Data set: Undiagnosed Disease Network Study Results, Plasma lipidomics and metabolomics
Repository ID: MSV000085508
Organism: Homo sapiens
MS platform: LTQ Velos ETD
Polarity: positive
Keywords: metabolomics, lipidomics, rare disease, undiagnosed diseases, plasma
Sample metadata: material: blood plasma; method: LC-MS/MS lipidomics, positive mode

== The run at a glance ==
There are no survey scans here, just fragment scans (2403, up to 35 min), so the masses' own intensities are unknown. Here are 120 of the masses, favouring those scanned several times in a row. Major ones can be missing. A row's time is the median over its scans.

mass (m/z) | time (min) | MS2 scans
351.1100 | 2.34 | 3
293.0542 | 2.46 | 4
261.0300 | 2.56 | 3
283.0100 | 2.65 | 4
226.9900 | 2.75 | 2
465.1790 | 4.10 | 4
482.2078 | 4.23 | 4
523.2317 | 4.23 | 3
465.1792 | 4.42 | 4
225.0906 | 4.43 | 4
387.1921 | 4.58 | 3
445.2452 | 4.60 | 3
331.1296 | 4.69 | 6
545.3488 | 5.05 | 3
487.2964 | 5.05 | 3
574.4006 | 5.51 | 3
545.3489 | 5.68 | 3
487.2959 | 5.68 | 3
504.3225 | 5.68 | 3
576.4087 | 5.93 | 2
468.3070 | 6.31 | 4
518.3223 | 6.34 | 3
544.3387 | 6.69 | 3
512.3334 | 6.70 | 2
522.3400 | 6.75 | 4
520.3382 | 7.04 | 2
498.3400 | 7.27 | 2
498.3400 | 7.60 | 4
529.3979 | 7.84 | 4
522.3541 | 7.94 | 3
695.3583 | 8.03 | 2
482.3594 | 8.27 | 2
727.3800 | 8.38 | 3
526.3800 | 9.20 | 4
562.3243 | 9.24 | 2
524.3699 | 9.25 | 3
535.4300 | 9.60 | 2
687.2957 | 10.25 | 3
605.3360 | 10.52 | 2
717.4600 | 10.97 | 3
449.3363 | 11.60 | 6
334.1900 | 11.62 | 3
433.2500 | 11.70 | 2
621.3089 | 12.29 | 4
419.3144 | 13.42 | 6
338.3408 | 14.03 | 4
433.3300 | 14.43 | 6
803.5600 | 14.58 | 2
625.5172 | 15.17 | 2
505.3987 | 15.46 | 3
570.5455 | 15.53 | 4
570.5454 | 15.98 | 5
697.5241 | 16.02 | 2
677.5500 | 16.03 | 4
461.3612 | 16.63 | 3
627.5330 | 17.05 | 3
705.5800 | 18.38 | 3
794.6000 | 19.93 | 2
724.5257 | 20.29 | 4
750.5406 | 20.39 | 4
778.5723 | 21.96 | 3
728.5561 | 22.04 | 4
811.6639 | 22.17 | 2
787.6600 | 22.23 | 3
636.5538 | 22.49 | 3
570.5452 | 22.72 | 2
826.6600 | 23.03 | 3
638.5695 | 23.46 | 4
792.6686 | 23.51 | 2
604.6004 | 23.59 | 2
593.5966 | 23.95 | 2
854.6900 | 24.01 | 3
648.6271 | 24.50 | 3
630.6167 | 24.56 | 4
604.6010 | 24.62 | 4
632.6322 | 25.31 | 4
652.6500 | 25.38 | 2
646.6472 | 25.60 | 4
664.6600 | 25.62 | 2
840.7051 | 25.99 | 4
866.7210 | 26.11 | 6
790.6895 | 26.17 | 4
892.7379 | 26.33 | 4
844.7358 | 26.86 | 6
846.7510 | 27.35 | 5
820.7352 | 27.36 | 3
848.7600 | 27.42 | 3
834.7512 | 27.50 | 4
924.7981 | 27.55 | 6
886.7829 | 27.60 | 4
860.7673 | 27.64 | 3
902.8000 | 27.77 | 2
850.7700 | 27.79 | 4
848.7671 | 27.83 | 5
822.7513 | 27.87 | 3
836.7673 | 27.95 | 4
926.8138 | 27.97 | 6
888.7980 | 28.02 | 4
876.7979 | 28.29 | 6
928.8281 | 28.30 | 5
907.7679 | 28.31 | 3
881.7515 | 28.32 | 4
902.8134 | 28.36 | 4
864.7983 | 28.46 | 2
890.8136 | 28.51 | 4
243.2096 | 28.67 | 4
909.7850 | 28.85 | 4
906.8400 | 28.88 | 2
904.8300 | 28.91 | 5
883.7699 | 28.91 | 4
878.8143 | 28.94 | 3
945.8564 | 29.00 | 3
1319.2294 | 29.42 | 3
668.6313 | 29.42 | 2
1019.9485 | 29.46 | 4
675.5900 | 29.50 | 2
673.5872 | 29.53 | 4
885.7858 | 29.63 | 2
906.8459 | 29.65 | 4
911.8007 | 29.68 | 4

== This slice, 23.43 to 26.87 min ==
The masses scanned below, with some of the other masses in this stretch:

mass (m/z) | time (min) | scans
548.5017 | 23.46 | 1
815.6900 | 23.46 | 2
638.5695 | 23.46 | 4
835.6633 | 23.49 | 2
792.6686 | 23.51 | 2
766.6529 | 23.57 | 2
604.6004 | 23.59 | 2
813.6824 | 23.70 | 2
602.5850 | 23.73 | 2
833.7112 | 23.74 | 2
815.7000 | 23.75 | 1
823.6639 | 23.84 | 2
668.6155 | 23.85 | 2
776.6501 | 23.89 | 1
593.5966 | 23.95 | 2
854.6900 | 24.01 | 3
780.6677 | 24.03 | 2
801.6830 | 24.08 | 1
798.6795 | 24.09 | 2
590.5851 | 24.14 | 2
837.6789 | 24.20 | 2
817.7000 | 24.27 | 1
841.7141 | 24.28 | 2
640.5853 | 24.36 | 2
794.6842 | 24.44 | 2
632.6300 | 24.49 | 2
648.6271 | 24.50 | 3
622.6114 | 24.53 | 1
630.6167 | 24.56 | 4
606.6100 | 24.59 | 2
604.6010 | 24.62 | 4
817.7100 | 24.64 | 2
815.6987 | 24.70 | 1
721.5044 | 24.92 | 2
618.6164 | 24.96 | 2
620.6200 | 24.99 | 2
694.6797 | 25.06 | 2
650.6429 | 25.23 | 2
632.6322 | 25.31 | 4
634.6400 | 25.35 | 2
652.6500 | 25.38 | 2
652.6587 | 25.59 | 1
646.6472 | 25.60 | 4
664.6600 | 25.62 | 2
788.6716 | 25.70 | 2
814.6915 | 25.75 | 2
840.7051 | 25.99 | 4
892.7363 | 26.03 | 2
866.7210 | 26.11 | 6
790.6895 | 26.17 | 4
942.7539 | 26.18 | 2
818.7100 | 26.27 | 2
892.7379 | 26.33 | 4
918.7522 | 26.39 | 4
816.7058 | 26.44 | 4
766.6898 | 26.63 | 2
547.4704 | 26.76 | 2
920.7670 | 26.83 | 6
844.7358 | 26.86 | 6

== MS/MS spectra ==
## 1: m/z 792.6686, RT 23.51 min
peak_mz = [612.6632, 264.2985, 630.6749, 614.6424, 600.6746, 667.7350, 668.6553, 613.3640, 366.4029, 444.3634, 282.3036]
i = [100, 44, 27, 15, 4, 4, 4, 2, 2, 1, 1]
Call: Ion formula C48H90NO7+; adduct and structure open. This scan alone may not settle the call.

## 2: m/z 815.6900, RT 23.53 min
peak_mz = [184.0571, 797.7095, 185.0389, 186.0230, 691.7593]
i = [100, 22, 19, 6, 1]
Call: Best ion formula, uncertain: C47H94N2O6P+. The selected precursor is its M+2 isotope peak.

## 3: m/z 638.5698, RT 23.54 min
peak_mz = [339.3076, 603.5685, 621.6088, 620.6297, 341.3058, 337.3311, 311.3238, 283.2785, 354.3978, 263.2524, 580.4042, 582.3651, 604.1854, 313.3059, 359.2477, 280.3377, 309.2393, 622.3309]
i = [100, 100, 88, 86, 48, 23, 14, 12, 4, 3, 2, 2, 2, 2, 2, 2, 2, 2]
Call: Best ion formula, uncertain: C39H76NO5+. Some main peaks are unassigned, so the spectrum may be mixed.

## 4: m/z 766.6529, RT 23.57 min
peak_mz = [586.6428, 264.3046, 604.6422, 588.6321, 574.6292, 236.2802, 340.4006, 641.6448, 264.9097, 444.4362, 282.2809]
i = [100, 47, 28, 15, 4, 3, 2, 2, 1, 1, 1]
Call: Ion formula C46H88NO7+; adduct and structure open. This scan alone may not settle the call.

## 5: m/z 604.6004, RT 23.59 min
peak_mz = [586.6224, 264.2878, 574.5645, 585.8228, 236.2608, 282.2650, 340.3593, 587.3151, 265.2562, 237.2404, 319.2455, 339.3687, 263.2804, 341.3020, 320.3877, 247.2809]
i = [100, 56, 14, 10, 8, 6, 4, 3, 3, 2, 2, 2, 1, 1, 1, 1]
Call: Ion formula C40H78NO2+; adduct and structure open. This scan alone may not settle the call. Some main peaks are unassigned, so the spectrum may be mixed.

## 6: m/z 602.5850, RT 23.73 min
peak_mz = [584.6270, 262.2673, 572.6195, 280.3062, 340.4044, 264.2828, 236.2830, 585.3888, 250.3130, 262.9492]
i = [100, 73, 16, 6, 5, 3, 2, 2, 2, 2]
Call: Ion formula C40H76NO2+; adduct and structure open. This scan alone may not settle the call. Some main peaks are unassigned, so the spectrum may be mixed.

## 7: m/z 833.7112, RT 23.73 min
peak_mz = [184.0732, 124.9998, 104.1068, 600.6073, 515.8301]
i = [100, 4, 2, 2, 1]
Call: A weak lead: PC O-39:1, C47H94NO7P, [M+NH4]+. This scan alone may not settle the call.
Peak assignments:
  m/z 124.9998 C2H6O4P+
  m/z 184.0732 C5H15NO4P+

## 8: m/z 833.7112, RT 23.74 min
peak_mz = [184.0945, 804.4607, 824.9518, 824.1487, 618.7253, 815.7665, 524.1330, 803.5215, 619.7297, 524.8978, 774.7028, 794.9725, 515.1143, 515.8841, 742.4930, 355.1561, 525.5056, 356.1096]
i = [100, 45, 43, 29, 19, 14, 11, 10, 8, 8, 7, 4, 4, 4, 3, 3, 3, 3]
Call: Best ion formula, uncertain: C47H98N2O7P+. This scan alone may not settle the call.

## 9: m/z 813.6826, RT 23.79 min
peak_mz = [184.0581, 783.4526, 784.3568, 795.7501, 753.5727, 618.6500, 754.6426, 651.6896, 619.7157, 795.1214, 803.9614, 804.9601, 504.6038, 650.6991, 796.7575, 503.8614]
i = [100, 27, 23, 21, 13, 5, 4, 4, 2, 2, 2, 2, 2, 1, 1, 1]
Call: Best ion formula, uncertain: C47H94N2O6P+. This scan alone may not settle the call. Some main peaks are unassigned, so the spectrum may be mixed.

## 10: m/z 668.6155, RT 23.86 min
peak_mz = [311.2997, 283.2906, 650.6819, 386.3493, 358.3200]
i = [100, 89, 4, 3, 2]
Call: Ion formula C41H82NO5+; adduct and structure open. This scan alone may not settle the call. Some main peaks are unassigned, so the spectrum may be mixed.

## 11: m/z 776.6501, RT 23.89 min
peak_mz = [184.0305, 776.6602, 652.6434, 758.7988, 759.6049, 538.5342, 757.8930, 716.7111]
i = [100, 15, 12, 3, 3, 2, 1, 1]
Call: Best ion formula, uncertain: C44H91NO7P+. This scan alone may not settle the call.

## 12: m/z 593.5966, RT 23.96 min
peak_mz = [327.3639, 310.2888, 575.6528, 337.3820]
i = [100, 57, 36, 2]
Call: Best ion formula, uncertain: C38H77N2O2+. This scan alone may not settle the call.

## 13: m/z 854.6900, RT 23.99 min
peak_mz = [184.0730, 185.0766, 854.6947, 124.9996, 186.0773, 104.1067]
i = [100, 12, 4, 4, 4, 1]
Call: Probably PC O-42:4, C50H94NO7P, as [M+H]+. The selected precursor is its M+2 isotope peak.

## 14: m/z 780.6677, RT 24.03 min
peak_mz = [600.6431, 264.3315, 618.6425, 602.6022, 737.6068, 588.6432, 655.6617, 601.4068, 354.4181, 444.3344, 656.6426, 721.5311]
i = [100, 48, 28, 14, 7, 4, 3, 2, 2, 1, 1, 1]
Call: C47H90NO7+; most likely C47H91NO8 as [M+H-H2O]+. No structure assigned. Likely class: Sphingolipids. This scan alone may not settle the call.
Peak assignments:
  m/z 588.6432 C41H82N+ (C6H8O7 lost)
  m/z 600.6431 C42H82N+ (C5H8O7 lost)

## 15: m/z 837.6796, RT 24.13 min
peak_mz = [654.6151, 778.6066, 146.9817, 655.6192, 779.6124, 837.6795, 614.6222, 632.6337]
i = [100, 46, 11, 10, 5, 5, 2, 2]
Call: Probably SM 42:1;O2, C47H95N2O6P, as [M+Na]+.
Peak assignments:
  m/z 146.9817 C2H5NaO4P+
  m/z 778.6066 C44H86NNaO6P+ (C3H9N lost)
  m/z 837.6795 C47H95N2NaO6P+ precursor

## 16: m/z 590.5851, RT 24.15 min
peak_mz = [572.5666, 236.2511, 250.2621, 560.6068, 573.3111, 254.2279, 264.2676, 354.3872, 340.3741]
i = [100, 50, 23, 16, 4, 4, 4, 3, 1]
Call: Best ion formula, uncertain: C39H76NO2+.

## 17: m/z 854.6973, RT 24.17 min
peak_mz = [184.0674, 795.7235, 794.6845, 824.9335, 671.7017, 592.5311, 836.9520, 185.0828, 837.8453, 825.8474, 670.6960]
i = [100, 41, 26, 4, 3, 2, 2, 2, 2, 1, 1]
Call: Best ion formula, uncertain: C50H97NO7P+. This scan alone may not settle the call.

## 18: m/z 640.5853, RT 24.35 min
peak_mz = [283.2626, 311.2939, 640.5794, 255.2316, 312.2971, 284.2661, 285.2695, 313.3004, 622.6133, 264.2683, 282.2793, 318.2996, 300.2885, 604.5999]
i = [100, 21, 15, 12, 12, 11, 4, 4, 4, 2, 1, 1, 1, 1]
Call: Best ion formula, uncertain: C39H78NO5+.
Peak assignments:
  m/z 255.2316 C16H31O2+
  m/z 283.2626 C18H35O2+
  m/z 311.2939 C20H39O2+
  m/z 640.5794 C39H78NO5+ precursor

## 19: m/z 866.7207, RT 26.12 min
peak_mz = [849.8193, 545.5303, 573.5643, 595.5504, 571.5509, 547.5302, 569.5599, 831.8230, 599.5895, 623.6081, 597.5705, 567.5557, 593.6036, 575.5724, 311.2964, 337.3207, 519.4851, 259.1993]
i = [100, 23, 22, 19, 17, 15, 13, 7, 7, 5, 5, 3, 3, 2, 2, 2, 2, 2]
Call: Best ion formula, uncertain: C55H96NO6+.

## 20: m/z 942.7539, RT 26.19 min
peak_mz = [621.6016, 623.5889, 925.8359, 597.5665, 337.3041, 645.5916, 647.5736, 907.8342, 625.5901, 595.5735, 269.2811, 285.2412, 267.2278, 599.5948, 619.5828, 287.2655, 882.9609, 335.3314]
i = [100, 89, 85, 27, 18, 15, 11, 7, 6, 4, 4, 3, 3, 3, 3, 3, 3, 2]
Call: Best ion formula, uncertain: C61H100NO6+. This scan alone may not settle the call.

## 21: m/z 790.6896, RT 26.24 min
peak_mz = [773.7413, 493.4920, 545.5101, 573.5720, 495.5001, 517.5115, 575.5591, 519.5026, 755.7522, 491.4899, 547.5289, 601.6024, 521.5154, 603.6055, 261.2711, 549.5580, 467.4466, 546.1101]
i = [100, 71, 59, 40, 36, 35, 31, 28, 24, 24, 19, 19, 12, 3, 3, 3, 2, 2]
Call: Best ion formula, uncertain: C49H92NO6+.

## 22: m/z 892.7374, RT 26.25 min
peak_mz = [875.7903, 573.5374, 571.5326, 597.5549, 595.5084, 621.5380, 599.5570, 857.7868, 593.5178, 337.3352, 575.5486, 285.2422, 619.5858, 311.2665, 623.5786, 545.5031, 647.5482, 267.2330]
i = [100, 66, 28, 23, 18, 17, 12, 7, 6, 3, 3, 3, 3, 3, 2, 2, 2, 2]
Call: Best ion formula, uncertain: C57H98NO6+. This scan alone may not settle the call.

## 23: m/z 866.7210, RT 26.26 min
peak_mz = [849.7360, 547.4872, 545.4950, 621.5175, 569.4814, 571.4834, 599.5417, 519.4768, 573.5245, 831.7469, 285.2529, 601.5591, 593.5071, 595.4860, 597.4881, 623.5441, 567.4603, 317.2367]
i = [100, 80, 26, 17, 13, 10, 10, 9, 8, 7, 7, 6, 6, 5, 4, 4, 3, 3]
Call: Best ion formula, uncertain: C55H96NO6+. This scan alone may not settle the call.

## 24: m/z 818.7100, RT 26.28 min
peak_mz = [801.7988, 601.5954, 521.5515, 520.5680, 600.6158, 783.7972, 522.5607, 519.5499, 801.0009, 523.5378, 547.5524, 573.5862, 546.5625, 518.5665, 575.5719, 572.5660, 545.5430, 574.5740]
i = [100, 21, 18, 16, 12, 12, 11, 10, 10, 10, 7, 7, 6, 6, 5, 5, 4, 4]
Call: Best ion formula, uncertain: C51H94NO6+. The selected precursor is its M+2 isotope peak.

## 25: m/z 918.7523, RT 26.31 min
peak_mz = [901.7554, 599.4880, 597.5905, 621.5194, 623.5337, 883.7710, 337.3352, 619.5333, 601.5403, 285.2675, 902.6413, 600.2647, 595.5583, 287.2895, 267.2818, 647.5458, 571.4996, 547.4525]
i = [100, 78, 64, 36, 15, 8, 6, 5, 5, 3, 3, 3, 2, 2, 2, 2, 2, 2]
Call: Best ion formula, uncertain: C59H100NO6+.

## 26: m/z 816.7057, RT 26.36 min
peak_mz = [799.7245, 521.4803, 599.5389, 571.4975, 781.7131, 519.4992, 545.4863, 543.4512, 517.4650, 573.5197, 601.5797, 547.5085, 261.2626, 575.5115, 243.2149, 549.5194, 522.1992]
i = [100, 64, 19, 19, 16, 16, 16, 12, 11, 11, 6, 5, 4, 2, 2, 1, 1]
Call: Best ion formula, uncertain: C51H94NO6+. This scan alone may not settle the call.

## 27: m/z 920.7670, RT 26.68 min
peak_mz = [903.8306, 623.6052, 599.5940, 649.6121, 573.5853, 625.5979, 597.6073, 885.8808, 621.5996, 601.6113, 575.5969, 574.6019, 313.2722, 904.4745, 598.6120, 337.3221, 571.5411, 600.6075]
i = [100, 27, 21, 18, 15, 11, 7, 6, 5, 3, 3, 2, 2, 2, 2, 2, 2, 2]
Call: Best ion formula, uncertain: C59H102NO6+. Some main peaks are unassigned, so the spectrum may be mixed.

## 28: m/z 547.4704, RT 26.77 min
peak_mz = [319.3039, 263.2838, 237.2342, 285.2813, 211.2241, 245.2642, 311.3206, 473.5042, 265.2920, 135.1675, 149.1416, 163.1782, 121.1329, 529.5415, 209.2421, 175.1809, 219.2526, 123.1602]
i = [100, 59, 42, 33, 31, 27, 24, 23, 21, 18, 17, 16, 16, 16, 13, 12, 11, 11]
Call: Ion formula C35H63O4+; adduct and structure open. This scan alone may not settle the call.

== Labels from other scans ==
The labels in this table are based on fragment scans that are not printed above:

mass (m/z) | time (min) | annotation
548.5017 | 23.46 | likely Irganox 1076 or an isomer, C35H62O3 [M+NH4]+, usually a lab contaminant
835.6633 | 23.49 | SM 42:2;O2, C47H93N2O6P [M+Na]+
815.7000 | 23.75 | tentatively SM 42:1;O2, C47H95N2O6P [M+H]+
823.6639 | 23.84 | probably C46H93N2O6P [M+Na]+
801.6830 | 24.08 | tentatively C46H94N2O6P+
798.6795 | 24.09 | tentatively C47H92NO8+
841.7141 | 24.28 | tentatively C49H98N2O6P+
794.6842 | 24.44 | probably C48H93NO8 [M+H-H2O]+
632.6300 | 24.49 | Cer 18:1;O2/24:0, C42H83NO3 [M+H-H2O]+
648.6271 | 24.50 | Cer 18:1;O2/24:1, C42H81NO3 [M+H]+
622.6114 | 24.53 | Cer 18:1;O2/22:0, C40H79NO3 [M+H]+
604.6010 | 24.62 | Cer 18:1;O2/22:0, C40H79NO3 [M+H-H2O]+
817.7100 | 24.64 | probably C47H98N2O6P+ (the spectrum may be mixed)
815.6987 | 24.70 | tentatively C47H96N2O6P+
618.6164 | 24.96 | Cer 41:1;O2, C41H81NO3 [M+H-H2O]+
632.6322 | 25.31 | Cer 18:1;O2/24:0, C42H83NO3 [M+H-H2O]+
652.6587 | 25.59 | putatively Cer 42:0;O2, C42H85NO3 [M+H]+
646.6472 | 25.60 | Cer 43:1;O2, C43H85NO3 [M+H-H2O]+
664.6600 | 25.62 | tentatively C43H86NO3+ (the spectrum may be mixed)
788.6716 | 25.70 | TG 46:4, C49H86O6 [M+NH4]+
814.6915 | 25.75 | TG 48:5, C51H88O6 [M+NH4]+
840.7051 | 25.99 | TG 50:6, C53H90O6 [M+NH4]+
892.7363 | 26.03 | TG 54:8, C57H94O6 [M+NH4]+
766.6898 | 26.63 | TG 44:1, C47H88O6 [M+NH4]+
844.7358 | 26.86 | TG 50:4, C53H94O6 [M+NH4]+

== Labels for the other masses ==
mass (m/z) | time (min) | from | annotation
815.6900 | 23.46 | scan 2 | perhaps an isotope peak of C47H94N2O6P+
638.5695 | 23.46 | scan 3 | tentatively C39H76NO5+ (the spectrum may be mixed)
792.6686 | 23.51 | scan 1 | probably C48H90NO7+
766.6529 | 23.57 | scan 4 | probably C46H88NO7+
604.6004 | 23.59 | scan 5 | probably C40H78NO2+ (the spectrum may be mixed)
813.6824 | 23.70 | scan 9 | tentatively C47H94N2O6P+ (the spectrum may be mixed)
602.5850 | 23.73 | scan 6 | probably C40H76NO2+ (the spectrum may be mixed)
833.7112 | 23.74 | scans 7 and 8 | tentatively PC O-39:1, C47H94NO7P [M+NH4]+
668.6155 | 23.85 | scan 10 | probably C41H82NO5+ (the spectrum may be mixed)
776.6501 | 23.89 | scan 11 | tentatively C44H91NO7P+
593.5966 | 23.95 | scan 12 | tentatively C38H77N2O2+
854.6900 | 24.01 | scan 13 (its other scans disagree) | perhaps an isotope peak of C50H95NO7P+
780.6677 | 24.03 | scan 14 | probably C47H91NO8 [M+H-H2O]+
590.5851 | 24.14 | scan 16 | tentatively C39H76NO2+
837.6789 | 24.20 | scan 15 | likely SM 42:1;O2, C47H95N2O6P [M+Na]+
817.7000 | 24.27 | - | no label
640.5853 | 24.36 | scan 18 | tentatively C39H78NO5+
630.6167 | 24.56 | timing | probably [M+H-H2O]+ of the molecule that gives 648.6271 (Cer 18:1;O2/24:1)
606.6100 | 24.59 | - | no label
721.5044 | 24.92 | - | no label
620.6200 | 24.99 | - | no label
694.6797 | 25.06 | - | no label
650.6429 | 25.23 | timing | probably [M+H]+ of the molecule that gives 632.6322 (Cer 18:1;O2/24:0)
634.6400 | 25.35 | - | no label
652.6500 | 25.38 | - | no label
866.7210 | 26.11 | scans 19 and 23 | tentatively C55H96NO6+
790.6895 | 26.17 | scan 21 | tentatively C49H92NO6+
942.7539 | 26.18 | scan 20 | tentatively C61H100NO6+
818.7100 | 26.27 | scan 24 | perhaps an isotope peak of C51H94NO6+
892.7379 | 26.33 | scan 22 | tentatively C57H98NO6+
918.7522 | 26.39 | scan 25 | tentatively C59H100NO6+
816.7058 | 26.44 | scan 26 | tentatively C51H94NO6+
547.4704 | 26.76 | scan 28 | probably C35H63O4+
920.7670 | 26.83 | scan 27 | tentatively C59H102NO6+ (the spectrum may be mixed)

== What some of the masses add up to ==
- At 24.50 min, 2 masses probably come from one molecule, Cer 18:1;O2/24:1 (C42H81NO3): 648.6271 [M+H]+ and 630.6167 [M+H-H2O]+.
- At 25.31 min, 2 masses probably come from one molecule, Cer 18:1;O2/24:0 (C42H83NO3): 632.6322 [M+H-H2O]+ and 650.6429 [M+H]+.